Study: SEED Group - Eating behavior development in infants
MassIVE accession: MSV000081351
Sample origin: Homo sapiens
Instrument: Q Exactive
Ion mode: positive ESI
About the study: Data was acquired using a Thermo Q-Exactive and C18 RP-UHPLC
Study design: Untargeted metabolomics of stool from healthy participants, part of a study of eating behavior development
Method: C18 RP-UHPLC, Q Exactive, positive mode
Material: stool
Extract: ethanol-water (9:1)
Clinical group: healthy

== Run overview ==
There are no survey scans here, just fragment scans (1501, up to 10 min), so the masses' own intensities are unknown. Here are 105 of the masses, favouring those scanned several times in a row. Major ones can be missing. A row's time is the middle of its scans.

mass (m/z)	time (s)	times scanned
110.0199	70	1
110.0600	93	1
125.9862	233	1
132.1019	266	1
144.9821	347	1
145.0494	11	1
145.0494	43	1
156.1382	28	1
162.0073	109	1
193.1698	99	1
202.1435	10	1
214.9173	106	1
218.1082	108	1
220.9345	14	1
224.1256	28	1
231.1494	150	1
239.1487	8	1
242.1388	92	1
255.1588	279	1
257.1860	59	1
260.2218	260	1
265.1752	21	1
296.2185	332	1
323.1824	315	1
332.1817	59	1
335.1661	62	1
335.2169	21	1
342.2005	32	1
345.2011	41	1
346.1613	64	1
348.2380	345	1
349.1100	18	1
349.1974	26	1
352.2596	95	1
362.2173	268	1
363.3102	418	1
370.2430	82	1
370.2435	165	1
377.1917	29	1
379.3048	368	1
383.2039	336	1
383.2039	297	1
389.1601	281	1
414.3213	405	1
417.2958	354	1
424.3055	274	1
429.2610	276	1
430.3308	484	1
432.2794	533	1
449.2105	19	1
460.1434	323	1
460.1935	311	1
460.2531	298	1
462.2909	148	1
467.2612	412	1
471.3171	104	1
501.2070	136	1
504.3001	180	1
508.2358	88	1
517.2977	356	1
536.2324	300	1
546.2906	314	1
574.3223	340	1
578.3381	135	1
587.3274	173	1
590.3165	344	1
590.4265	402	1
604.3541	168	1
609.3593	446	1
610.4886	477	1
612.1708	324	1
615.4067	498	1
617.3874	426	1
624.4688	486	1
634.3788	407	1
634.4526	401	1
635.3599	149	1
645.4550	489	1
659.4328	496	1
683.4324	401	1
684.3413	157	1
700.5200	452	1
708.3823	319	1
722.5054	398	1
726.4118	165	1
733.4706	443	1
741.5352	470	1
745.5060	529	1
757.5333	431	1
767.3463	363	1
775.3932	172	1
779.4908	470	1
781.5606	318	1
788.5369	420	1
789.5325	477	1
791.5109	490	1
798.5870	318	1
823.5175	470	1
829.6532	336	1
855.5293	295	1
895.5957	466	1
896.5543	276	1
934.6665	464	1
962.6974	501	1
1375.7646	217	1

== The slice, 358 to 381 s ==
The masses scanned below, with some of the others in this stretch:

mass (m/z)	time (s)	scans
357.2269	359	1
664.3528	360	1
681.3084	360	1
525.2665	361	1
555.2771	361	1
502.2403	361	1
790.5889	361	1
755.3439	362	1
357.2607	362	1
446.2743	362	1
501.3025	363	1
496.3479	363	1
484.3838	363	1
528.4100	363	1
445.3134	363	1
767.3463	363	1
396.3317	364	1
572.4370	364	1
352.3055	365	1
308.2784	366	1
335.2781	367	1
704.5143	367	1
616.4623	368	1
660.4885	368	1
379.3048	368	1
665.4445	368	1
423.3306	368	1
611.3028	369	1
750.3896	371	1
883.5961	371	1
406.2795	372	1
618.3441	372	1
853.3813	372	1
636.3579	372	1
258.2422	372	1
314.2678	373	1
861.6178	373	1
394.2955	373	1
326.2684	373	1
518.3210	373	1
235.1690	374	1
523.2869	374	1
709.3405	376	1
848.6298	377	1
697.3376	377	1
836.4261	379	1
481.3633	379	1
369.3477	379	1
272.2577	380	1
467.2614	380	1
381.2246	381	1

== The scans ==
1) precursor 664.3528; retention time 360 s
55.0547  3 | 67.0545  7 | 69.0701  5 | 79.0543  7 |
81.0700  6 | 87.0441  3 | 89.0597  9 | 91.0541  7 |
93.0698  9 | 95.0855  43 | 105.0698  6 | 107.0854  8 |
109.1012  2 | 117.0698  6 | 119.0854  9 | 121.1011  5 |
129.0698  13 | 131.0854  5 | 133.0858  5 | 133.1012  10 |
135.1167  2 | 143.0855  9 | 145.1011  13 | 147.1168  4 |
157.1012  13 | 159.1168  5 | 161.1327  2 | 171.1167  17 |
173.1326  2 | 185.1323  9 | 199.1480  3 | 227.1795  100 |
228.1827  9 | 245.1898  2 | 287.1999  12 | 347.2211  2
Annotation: Ion formula probably C31H54NO14+. This spectrum alone may not be enough to confirm it. Confidence 0.56.
Peak assignments:
  287.1999 C19H27O2+
  227.1795 C17H23+
  185.1323 C14H17+
  171.1167 C13H15+
  159.1168 C12H15+
  157.1012 C12H13+
  147.1168 C11H15+
  145.1011 C11H13+
  143.0855 C11H11+
  131.0854 C10H11+
  129.0698 C10H9+
  121.1011 C9H13+
  119.0854 C9H11+
  117.0698 C9H9+
  107.0854 C8H11+
  105.0698 C8H9+
  95.0855 C7H11+
  93.0698 C7H9+
  91.0541 C7H7+
  89.0597 C4H9O2+
  81.0700 C6H9+
  79.0543 C6H7+
  69.0701 C5H9+
  67.0545 C5H7+

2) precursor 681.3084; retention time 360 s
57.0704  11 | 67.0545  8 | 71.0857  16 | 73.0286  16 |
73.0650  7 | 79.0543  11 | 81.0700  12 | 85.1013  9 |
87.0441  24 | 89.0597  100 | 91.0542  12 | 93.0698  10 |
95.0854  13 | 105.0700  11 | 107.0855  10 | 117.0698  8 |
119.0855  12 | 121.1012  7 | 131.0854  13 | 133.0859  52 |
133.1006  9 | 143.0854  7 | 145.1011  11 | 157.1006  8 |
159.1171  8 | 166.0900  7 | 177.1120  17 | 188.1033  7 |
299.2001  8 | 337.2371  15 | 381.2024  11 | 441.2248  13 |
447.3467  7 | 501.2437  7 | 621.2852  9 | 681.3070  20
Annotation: Fragments with one fitting formula: 159.1171 C12H15+, 157.1006 C12H13+, 145.1011 C11H13+, 143.0854 C11H11+, 131.0854 C10H11+, 121.1012 C9H13+, 119.0855 C9H11+, 117.0698 C9H9+, 107.0855 C8H11+, 105.0700 C8H9+, 95.0854 C7H11+, 93.0698 C7H9+, 91.0542 C7H7+, 89.0597 C4H9O2+, 87.0441 C4H7O2+, 85.1013 C6H13+, 81.0700 C6H9+, 79.0543 C6H7+, 73.0650 C4H9O+, 73.0286 C3H5O2+, 71.0857 C5H11+, 67.0545 C5H7+, 57.0704 C4H9+. Ranked ion formulas (unconfirmed): C32H50NaO14+ 0.31. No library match.

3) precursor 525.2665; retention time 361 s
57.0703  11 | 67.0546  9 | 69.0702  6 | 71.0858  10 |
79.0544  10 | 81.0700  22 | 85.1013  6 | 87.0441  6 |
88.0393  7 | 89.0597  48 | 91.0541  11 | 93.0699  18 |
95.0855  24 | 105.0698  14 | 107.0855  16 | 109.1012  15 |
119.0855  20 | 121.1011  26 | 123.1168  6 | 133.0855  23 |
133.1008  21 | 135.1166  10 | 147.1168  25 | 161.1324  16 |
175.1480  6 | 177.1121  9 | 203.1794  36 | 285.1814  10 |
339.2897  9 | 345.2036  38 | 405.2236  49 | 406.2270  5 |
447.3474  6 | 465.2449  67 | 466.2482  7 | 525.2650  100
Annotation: Losses from the precursor: C2H4O2 to 465.2449, C6H12O6 to 345.2036. Fragments with one fitting formula: 161.1324 C12H17+, 147.1168 C11H15+, 135.1166 C10H15+, 123.1168 C9H15+, 121.1011 C9H13+, 119.0855 C9H11+, 109.1012 C8H13+, 107.0855 C8H11+, 105.0698 C8H9+, 95.0855 C7H11+, 93.0699 C7H9+, 91.0541 C7H7+, 89.0597 C4H9O2+, 88.0393 C3H6NO2+, 87.0441 C4H7O2+, 85.1013 C6H13+, 81.0700 C6H9+, 79.0544 C6H7+, 71.0858 C5H11+, 69.0702 C5H9+, 67.0546 C5H7+, 57.0703 C4H9+. No confident formula. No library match.

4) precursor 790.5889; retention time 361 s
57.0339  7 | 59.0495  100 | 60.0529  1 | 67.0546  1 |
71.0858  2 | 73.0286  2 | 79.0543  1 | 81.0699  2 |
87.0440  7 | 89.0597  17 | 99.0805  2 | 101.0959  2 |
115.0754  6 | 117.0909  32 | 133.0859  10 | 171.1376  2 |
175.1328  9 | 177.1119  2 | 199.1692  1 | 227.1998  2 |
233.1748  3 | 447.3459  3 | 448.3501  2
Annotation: Likely CC(O)COC(C)COC(C)COC(C)COC(C)COC(C)COC(C)COC(C)COC(C)COC(C)COC(C)COC(C)COC(C)CO (C39H80O14, [M+NH4]+). Confidence 0.76. Likely class: Organooxygen compounds.
Structure candidates for C39H80O14 [M+NH4]+, most likely first:
  CC(O)COC(C)COC(C)COC(C)COC(C)COC(C)COC(C)COC(C)COC(C)COC(C)COC(C)COC(C)COC(C)CO, p=0.76
  something else, p=0.24
Peak assignments:
  175.1328 C9H19O3+
  117.0909 C6H13O2+
  115.0754 C6H11O2+
  89.0597 C4H9O2+ from *COC(C)CO
  87.0440 C4H7O2+
  59.0495 C3H7O+
  57.0339 C3H5O+

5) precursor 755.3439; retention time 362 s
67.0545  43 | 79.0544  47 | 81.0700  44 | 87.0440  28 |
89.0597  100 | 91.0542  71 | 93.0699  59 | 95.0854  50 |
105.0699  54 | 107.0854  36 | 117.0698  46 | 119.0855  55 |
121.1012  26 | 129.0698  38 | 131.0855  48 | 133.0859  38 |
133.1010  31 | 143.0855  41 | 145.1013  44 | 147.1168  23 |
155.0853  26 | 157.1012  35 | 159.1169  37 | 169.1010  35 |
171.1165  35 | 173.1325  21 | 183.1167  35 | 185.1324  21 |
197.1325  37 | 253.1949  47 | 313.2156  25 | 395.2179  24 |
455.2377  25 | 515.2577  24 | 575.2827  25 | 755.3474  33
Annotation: Losses from the precursor: C6H12O6 to 575.2827. Fragments with one fitting formula: 173.1325 C13H17+, 171.1165 C13H15+, 169.1010 C13H13+, 159.1169 C12H15+, 157.1012 C12H13+, 155.0853 C12H11+, 147.1168 C11H15+, 145.1013 C11H13+, 143.0855 C11H11+, 131.0855 C10H11+, 129.0698 C10H9+, 121.1012 C9H13+, 119.0855 C9H11+, 117.0698 C9H9+, 107.0854 C8H11+, 105.0699 C8H9+, 95.0854 C7H11+, 93.0699 C7H9+, 91.0542 C7H7+, 89.0597 C4H9O2+, 87.0440 C4H7O2+, 81.0700 C6H9+, 79.0544 C6H7+, 67.0545 C5H7+. Ranked ion formulas (unconfirmed): C32H55N2O18+ 0.48; C44H51O11+ 0.10. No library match.

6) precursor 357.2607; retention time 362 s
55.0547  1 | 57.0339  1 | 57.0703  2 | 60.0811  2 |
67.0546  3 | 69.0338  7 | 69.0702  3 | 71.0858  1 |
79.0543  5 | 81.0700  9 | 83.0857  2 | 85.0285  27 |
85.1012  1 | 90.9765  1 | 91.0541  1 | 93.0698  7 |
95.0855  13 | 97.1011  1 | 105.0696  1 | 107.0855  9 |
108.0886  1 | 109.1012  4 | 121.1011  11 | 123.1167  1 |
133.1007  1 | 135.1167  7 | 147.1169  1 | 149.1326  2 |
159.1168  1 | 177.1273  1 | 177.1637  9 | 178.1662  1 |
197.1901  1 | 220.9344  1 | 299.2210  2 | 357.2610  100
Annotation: [M+Na]+ of C18H38O5; a weak lead is 2-[2-[2-(2-decoxyethoxy)ethoxy]ethoxy]ethanol, CCCCCCCCCCOCCOCCOCCOCCO or something close to it. Confidence 0.61. Likely class: Organooxygen compounds. Another ion of the same compound would help confirm this.
Peak assignments:
  357.2610 precursor
  177.1637 C13H21+
  149.1326 C11H17+
  135.1167 C10H15+
  121.1011 C9H13+
  109.1012 C8H13+
  107.0855 C8H11+
  97.1011 C7H13+
  95.0855 C7H11+
  93.0698 C7H9+
  85.0285 C4H5O2+
  83.0857 C6H11+
  81.0700 C6H9+
  79.0543 C6H7+
  71.0858 C5H11+
  69.0702 C5H9+
  69.0338 C4H5O+
  67.0546 C5H7+
  57.0703 C4H9+
  55.0547 C4H7+

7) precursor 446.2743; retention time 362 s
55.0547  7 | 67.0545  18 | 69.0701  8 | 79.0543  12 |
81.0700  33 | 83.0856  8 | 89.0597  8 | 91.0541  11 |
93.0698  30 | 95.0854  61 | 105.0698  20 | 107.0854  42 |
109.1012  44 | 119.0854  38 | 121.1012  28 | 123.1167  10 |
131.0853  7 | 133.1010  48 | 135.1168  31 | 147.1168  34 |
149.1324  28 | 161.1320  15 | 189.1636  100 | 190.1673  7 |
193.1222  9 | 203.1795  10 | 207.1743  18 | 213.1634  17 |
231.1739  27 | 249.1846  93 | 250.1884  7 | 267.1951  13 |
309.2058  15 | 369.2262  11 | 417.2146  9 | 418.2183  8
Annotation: Ion C22H40NO8+, likely [M+NH4]+ of C22H36O8; structure open. Confidence 0.99.
Peak assignments:
  369.2262 C20H33O6+ (C2H7NO2 lost)
  309.2058 C18H29O4+ (C4H11NO4 lost)
  267.1951 C16H27O3+ (C6H13NO5 lost)
  249.1846 C16H25O2+ (C6H15NO6 lost)
  231.1739 C16H23O+
  213.1634 C16H21+
  207.1743 C14H23O+
  203.1795 C15H23+
  193.1222 C12H17O2+
  189.1636 C14H21+
  161.1320 C12H17+
  149.1324 C11H17+
  147.1168 C11H15+
  135.1168 C10H15+
  131.0853 C10H11+
  123.1167 C9H15+
  121.1012 C9H13+
  119.0854 C9H11+
  109.1012 C8H13+
  107.0854 C8H11+
  105.0698 C8H9+
  95.0854 C7H11+
  93.0698 C7H9+
  91.0541 C7H7+
  89.0597 C4H9O2+
  83.0856 C6H11+
  81.0700 C6H9+
  79.0543 C6H7+
  69.0701 C5H9+
  67.0545 C5H7+
  55.0547 C4H7+

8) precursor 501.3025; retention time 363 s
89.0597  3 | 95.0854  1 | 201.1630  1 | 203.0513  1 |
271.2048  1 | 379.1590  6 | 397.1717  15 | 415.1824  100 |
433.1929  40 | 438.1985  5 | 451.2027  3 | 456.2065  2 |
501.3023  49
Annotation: The ion is C24H46NaO9+. Another ion of the same compound would help confirm this. Some main peaks are unassigned, so the spectrum may be mixed.

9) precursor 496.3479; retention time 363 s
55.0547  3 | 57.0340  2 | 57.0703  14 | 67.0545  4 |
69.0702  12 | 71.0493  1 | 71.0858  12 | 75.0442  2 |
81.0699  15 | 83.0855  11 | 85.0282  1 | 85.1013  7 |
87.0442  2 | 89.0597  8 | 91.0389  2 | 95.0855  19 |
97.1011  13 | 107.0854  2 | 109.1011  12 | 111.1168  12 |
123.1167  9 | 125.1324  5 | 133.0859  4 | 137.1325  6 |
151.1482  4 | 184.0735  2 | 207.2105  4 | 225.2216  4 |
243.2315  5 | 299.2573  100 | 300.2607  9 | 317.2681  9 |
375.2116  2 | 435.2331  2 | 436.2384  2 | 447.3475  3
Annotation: Probably MGMG 15:0, C24H46O9, as [M+NH4]+. Confidence 0.77.
Peak assignments:
  317.2681 C18H37O4+ (C6H13NO5 lost)
  299.2573 C18H35O3+ (C6H15NO6 lost)
  243.2315 C15H31O2+
  151.1482 C11H19+
  137.1325 C10H17+
  125.1324 C9H17+
  123.1167 C9H15+
  111.1168 C8H15+
  109.1011 C8H13+
  97.1011 C7H13+
  95.0855 C7H11+
  89.0597 C4H9O2+
  85.1013 C6H13+
  83.0855 C6H11+
  81.0699 C6H9+
  71.0858 C5H11+
  69.0702 C5H9+
  67.0545 C5H7+
  57.0703 C4H9+

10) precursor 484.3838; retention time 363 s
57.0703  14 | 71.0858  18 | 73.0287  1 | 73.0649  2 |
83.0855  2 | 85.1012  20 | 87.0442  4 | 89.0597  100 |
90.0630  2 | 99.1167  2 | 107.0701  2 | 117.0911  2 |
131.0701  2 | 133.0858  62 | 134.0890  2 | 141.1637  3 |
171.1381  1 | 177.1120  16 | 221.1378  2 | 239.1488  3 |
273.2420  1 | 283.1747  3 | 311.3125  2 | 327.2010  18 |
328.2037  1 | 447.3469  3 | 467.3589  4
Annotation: [M+NH4]+ of C24H50O8; a weak lead is CCCCCCCCCCOCCOCCOCCOCCOCCOCCOCCO or something close to it. Confidence 0.67. Likely class: Organooxygen compounds.
Peak assignments:
  467.3589 C24H51O8+ (NH3 lost)
  327.2010 C14H31O8+ (C10H23N lost)
  177.1120 C8H17O4+
  89.0597 C4H9O2+
  85.1012 C6H13+
  71.0858 C5H11+
  57.0703 C4H9+

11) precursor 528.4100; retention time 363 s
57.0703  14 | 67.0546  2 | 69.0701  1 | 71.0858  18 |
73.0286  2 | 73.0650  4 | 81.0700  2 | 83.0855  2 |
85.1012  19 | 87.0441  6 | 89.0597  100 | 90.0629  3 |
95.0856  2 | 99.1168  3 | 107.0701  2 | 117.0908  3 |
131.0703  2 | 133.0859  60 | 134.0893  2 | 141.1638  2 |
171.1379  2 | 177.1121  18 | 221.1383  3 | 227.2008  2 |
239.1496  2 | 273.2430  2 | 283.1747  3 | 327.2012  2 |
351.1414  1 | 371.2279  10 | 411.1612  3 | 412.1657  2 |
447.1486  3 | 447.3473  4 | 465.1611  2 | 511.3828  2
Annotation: [M+NH4]+ of C26H54O9; probably CCCCCCCCCCOCCOCCOCCOCCOCCOCCOCCOCCO or a near isomer. Confidence 0.70. Likely class: Organooxygen compounds.
Peak assignments:
  371.2279 C16H35O9+ (C10H23N lost)
  177.1121 C8H17O4+
  89.0597 C4H9O2+
  87.0441 C4H7O2+
  85.1012 C6H13+
  71.0858 C5H11+
  57.0703 C4H9+

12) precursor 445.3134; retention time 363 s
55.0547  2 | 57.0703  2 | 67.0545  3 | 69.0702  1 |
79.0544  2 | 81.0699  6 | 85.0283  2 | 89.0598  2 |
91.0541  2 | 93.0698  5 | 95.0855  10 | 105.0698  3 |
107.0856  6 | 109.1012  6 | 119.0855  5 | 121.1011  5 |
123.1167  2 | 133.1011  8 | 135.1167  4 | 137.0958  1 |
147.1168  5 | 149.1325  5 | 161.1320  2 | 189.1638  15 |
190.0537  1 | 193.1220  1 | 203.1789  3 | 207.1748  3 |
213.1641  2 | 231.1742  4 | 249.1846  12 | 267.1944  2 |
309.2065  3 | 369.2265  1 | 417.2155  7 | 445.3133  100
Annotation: Ion C22H46NaO7+, likely [M+Na]+ of C22H46O7; structure open. Confidence 0.87. Likely class: Organooxygen compounds. Another ion of the same compound would help confirm this.
Peak assignments:
  445.3133 precursor
  231.1742 C16H23O+
  213.1641 C16H21+
  207.1748 C14H23O+
  203.1789 C15H23+
  193.1220 C12H17O2+
  189.1638 C14H21+
  161.1320 C12H17+
  149.1325 C11H17+
  147.1168 C11H15+
  137.0958 C9H13O+
  135.1167 C10H15+
  123.1167 C9H15+
  121.1011 C9H13+
  119.0855 C9H11+
  109.1012 C8H13+
  107.0856 C8H11+
  105.0698 C8H9+
  95.0855 C7H11+
  93.0698 C7H9+
  91.0541 C7H7+
  89.0598 C4H9O2+
  85.0283 C4H5O2+
  81.0699 C6H9+
  79.0544 C6H7+
  69.0702 C5H9+
  67.0545 C5H7+
  57.0703 C4H9+
  55.0547 C4H7+

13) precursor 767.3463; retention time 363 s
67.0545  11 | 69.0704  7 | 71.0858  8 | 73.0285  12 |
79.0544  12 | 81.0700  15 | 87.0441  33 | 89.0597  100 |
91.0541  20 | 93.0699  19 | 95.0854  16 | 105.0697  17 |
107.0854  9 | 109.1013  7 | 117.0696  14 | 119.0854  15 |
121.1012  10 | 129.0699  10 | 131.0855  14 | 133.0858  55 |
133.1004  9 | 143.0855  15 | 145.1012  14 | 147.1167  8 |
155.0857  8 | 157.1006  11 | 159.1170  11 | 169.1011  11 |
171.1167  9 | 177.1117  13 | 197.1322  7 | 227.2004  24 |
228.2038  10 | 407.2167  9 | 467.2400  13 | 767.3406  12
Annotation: Ion formula probably C36H56NaO16+. Another ion of the same compound would help confirm this. Confidence 0.73.
Peak assignments:
  767.3406 precursor
  467.2400 C26H36NaO6+
  227.2004 C14H27O2+
  197.1322 C15H17+
  177.1117 C8H17O4+
  171.1167 C13H15+
  169.1011 C13H13+
  159.1170 C12H15+
  157.1006 C12H13+
  155.0857 C12H11+
  147.1167 C11H15+
  145.1012 C11H13+
  143.0855 C11H11+
  131.0855 C10H11+
  129.0699 C10H9+
  121.1012 C9H13+
  119.0854 C9H11+
  117.0696 C9H9+
  109.1013 C8H13+
  107.0854 C8H11+
  105.0697 C8H9+
  95.0854 C7H11+
  93.0699 C7H9+
  91.0541 C7H7+
  89.0597 C4H9O2+
  87.0441 C4H7O2+
  81.0700 C6H9+
  79.0544 C6H7+
  73.0285 C3H5O2+
  71.0858 C5H11+
  69.0704 C5H9+
  67.0545 C5H7+

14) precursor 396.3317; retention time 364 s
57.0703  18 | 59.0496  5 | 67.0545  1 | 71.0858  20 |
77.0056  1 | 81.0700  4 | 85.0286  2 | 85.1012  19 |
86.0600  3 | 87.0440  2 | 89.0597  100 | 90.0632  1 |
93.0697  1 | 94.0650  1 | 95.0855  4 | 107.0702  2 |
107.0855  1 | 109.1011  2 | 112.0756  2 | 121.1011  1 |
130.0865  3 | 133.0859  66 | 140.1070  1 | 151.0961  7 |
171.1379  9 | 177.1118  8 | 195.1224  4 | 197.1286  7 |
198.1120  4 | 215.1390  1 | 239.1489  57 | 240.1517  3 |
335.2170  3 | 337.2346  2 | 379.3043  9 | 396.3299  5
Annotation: [M+NH4]+ of C20H42O6; a weak lead is 2-[2-[2-[2-(2-decoxyethoxy)ethoxy]ethoxy]ethoxy]ethanol, CCCCCCCCCCOCCOCCOCCOCCOCCO or something close to it. Confidence 0.50. Likely class: Organooxygen compounds.
Peak assignments:
  396.3299 precursor
  379.3043 C20H43O6+ (NH3 lost)
  239.1489 C10H23O6+ (C10H23N lost)
  195.1224 C8H19O5+
  177.1118 C8H17O4+
  171.1379 C10H19O2+
  151.0961 C6H15O4+
  89.0597 C4H9O2+
  85.1012 C6H13+
  81.0700 C6H9+
  71.0858 C5H11+
  59.0496 C3H7O+
  57.0703 C4H9+

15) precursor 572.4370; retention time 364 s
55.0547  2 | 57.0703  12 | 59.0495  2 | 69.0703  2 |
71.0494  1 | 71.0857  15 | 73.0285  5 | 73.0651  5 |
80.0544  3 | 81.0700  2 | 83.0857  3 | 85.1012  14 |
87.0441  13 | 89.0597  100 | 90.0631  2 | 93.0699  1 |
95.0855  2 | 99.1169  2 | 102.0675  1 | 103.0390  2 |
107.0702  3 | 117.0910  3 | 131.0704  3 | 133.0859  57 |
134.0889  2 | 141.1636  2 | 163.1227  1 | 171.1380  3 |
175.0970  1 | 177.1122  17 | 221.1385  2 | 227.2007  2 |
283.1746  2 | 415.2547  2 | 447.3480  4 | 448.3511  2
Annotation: [M+NH4]+ of C28H58O10; a weak lead is CCCCCCCCCCOCCOCCOCCOCCOCCOCCOCCOCCOCCO or something close to it. Confidence 0.52. Likely class: Organooxygen compounds.
Peak assignments:
  177.1122 C8H17O4+
  89.0597 C4H9O2+
  87.0441 C4H7O2+
  85.1012 C6H13+
  73.0651 C4H9O+
  73.0285 C3H5O2+
  71.0857 C5H11+
  57.0703 C4H9+

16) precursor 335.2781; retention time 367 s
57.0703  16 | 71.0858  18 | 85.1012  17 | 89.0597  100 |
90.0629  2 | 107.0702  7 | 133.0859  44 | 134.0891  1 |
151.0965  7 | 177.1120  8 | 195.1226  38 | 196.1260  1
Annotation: Comes out with scan 6, and the two masses fit one molecule, C18H38O5, as [M+Na]+ there and [M+H]+ here. [M+H]+ of C18H38O5; a weak lead is 2-[2-[2-(2-decoxyethoxy)ethoxy]ethoxy]ethanol, CCCCCCCCCCOCCOCCOCCOCCO or something close to it. Confidence 0.70. Likely class: Organooxygen compounds.
Peak assignments:
  195.1226 C8H19O5+ (C10H20 lost)
  151.0965 C6H15O4+ (C12H24O lost)
  107.0702 C4H11O3+
  85.1012 C6H13+
  71.0858 C5H11+
  57.0703 C4H9+

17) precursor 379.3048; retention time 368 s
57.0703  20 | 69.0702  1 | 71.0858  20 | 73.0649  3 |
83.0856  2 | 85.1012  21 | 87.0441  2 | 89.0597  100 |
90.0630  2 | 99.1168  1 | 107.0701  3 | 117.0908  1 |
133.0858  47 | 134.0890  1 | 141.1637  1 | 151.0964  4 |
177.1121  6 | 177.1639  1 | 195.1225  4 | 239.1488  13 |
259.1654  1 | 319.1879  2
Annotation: Comes out with scan 14, and together they fit one molecule, C20H42O6, as [M+NH4]+ there and [M+H]+ here. [M+H]+ of C20H42O6; a weak lead is 2-[2-[2-[2-(2-decoxyethoxy)ethoxy]ethoxy]ethoxy]ethanol, CCCCCCCCCCOCCOCCOCCOCCOCCO or something close to it. Confidence 0.63. Likely class: Organooxygen compounds.
Peak assignments:
  239.1488 C10H23O6+ (C10H20 lost)
  177.1121 C8H17O4+
  89.0597 C4H9O2+
  85.1012 C6H13+
  71.0858 C5H11+
  57.0703 C4H9+

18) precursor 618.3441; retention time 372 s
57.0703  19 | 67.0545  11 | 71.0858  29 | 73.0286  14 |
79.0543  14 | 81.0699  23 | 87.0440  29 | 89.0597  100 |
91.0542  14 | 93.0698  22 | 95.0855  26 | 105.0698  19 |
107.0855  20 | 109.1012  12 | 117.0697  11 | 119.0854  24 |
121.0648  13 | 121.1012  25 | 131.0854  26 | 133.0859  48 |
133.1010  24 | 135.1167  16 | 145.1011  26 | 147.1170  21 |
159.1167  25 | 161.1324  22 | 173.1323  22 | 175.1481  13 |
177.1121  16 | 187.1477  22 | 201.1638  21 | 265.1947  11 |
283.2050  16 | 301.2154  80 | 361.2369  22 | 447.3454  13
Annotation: Fragments with one fitting formula: 173.1323 C13H17+, 161.1324 C12H17+, 159.1167 C12H15+, 147.1170 C11H15+, 145.1011 C11H13+, 135.1167 C10H15+, 131.0854 C10H11+, 121.1012 C9H13+, 121.0648 C8H9O+, 119.0854 C9H11+, 117.0697 C9H9+, 109.1012 C8H13+, 107.0855 C8H11+, 105.0698 C8H9+, 95.0855 C7H11+, 93.0698 C7H9+, 91.0542 C7H7+, 89.0597 C4H9O2+, 87.0440 C4H7O2+, 81.0699 C6H9+, 79.0543 C6H7+, 73.0286 C3H5O2+, 71.0858 C5H11+, 67.0545 C5H7+, 57.0703 C4H9+. No confident formula. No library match.

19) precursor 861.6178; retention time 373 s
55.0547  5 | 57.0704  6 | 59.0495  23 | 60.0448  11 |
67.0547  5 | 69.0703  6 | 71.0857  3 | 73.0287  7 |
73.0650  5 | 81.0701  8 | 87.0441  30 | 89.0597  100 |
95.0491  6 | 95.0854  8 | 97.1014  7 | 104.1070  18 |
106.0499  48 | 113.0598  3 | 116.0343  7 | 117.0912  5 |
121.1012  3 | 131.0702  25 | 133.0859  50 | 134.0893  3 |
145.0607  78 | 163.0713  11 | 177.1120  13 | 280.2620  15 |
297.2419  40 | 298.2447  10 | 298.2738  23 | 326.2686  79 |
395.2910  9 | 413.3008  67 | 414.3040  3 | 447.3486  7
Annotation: Ion formula probably C44H85N4O12+. Another ion of the same compound would help confirm this. Confidence 0.57.
Peak assignments:
  413.3008 C22H41N2O5+
  395.2910 C22H39N2O4+
  326.2686 C19H36NO3+
  298.2738 C18H36NO2+
  297.2419 C18H33O3+
  163.0713 C5H11N2O4+
  145.0607 C5H9N2O3+
  131.0702 C6H11O3+
  117.0912 C6H13O2+
  116.0343 C4H6NO3+
  106.0499 C3H8NO3+
  104.1070 C5H14NO+
  97.1014 C7H13+
  95.0854 C7H11+
  95.0491 C6H7O+
  87.0441 C4H7O2+
  81.0701 C6H9+
  73.0650 C4H9O+
  73.0287 C3H5O2+
  69.0703 C5H9+
  67.0547 C5H7+
  60.0448 C2H6NO+
  59.0495 C3H7O+
  57.0704 C4H9+
  55.0547 C4H7+

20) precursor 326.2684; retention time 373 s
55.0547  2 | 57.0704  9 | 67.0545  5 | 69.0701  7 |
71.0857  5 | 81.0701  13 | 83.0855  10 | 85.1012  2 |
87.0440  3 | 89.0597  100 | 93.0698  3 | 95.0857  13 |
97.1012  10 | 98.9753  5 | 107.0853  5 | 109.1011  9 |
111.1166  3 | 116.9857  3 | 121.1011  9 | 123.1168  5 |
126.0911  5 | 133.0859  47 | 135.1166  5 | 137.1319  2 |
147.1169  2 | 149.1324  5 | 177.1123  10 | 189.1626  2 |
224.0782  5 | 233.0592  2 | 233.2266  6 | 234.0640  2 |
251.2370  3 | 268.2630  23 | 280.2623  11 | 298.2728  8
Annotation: Ion formula probably C19H36NO3+. Confidence 0.85.
Peak assignments:
  298.2728 C18H36NO2+ (CO lost)
  280.2623 C18H34NO+ (CH2O2 lost)
  268.2630 C17H34NO+ (C2H2O2 lost)
  233.2266 C17H29+ (C2H7NO3 lost)
  149.1324 C11H17+ (C8H19NO3 lost)
  135.1166 C10H15+ (C9H21NO3 lost)
  126.0911 C7H12NO+
  123.1168 C9H15+
  121.1011 C9H13+
  109.1011 C8H13+
  107.0853 C8H11+
  97.1012 C7H13+
  95.0857 C7H11+
  83.0855 C6H11+
  81.0701 C6H9+
  71.0857 C5H11+
  69.0701 C5H9+
  67.0545 C5H7+
  57.0704 C4H9+

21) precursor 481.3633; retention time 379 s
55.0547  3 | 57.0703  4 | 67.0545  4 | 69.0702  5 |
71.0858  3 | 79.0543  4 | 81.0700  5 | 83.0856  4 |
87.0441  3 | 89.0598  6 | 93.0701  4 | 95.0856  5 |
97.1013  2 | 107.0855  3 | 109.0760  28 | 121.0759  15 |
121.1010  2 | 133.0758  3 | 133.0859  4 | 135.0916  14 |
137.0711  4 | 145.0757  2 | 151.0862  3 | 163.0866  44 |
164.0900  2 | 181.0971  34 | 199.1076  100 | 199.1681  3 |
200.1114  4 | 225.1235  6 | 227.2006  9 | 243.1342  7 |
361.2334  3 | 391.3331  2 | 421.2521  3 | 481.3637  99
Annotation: Ranked ion formulas (unconfirmed): C27H49N2O5+ 0.84. Assuming C27H49N2O5+: assigned product ions: 243.1342 C11H19N2O4+, 227.2006 C14H27O2+, 225.1235 C11H17N2O3+, 199.1076 C9H15N2O3+, 181.0971 C9H13N2O2+, 163.0866 C9H11N2O+, 135.0916 C8H11N2+, 121.0759 C7H9N2+, 109.0760 C6H9N2+, 95.0856 C7H11+, 83.0856 C6H11+, 81.0700 C6H9+, 69.0702 C5H9+, 57.0703 C4H9+. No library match.

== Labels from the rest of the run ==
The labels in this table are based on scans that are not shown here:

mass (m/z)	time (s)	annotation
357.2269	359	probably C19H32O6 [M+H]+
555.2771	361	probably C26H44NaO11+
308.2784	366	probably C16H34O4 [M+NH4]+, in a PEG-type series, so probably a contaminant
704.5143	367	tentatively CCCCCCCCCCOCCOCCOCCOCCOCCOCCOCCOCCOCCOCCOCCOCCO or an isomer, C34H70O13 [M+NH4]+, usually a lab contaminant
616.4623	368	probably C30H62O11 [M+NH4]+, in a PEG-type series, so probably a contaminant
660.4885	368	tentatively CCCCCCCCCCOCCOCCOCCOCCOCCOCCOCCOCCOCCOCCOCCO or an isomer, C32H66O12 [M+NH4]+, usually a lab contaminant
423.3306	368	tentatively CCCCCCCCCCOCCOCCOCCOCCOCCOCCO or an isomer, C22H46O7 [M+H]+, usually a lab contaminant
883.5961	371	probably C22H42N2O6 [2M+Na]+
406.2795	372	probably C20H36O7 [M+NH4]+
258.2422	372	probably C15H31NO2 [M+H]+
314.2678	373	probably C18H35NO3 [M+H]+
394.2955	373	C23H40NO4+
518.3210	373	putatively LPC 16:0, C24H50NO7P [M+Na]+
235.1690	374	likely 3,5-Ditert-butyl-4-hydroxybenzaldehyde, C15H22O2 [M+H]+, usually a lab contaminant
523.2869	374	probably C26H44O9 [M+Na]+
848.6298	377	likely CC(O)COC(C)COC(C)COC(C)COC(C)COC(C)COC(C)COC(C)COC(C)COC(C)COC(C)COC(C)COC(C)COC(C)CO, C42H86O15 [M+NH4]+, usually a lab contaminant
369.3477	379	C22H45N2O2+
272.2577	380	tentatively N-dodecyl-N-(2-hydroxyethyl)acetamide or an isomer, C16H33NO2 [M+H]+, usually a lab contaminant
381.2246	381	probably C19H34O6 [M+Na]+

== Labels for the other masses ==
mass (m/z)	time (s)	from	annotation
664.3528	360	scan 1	tentatively C31H54NO14+
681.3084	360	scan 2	unknown
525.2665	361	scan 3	unknown
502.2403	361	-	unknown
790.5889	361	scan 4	likely CC(O)COC(C)COC(C)COC(C)COC(C)COC(C)COC(C)COC(C)COC(C)COC(C)COC(C)COC(C)COC(C)CO, C39H80O14 [M+NH4]+, usually a lab contaminant
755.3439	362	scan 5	unknown
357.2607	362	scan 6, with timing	probably [M+Na]+ of the molecule that gives 335.2781 (C18H38O5), usually a lab contaminant
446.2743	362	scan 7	probably C22H36O8 [M+NH4]+
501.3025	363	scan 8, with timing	probably [M+Na]+ of the molecule that gives 496.3479 (likely MGMG 15:0)
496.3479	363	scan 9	likely MGMG 15:0, C24H46O9 [M+NH4]+
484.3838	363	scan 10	tentatively CCCCCCCCCCOCCOCCOCCOCCOCCOCCOCCO or an isomer, C24H50O8 [M+NH4]+, usually a lab contaminant
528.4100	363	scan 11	likely CCCCCCCCCCOCCOCCOCCOCCOCCOCCOCCOCCO or an isomer, C26H54O9 [M+NH4]+, usually a lab contaminant
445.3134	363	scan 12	probably C22H46O7 [M+Na]+
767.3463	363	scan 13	tentatively C36H56NaO16+
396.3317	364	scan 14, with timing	probably [M+NH4]+ of the molecule that gives 379.3048 (C20H42O6), usually a lab contaminant
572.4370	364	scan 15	tentatively CCCCCCCCCCOCCOCCOCCOCCOCCOCCOCCOCCOCCO or an isomer, C28H58O10 [M+NH4]+, usually a lab contaminant
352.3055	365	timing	probably [M+NH4]+ of the molecule that gives 335.2781 (C18H38O5), usually a lab contaminant
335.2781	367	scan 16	tentatively 2-[2-[2-(2-decoxyethoxy)ethoxy]ethoxy]ethanol or an isomer, C18H38O5 [M+H]+, usually a lab contaminant
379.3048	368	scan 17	tentatively 2-[2-[2-[2-(2-decoxyethoxy)ethoxy]ethoxy]ethoxy]ethanol or an isomer, C20H42O6 [M+H]+, usually a lab contaminant
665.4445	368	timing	probably [M+Na]+ of the molecule that gives 660.4885 (tentatively CCCCCCCCCCOCCOCCOCCOCCOCCOCCOCCOCCOCCOCCOCCO or an isomer), usually a lab contaminant
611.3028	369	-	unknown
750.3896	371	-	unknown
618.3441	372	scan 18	unknown
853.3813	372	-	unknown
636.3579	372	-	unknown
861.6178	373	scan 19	tentatively C44H85N4O12+
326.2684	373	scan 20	tentatively C19H36NO3+
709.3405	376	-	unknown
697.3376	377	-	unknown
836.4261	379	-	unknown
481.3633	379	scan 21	unknown
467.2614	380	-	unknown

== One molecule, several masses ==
- At 363 s, 2 masses probably come from one molecule, likely MGMG 15:0 (C24H46O9): 496.3479 [M+NH4]+ and 501.3025 [M+Na]+.
- At 367 s, 3 masses probably come from one molecule, tentatively 2-[2-[2-(2-decoxyethoxy)ethoxy]ethoxy]ethanol or an isomer (C18H38O5), usually a lab contaminant: 335.2781 [M+H]+, 357.2607 [M+Na]+ and 352.3055 [M+NH4]+.
- At 368 s, 2 masses probably come from one molecule, tentatively CCCCCCCCCCOCCOCCOCCOCCOCCOCCOCCOCCOCCOCCOCCO or an isomer (C32H66O12), usually a lab contaminant: 660.4885 [M+NH4]+ and 665.4445 [M+Na]+.
- At 368 s, 2 masses probably come from one molecule, tentatively 2-[2-[2-[2-(2-decoxyethoxy)ethoxy]ethoxy]ethoxy]ethanol or an isomer (C20H42O6), usually a lab contaminant: 379.3048 [M+H]+ and 396.3317 [M+NH4]+.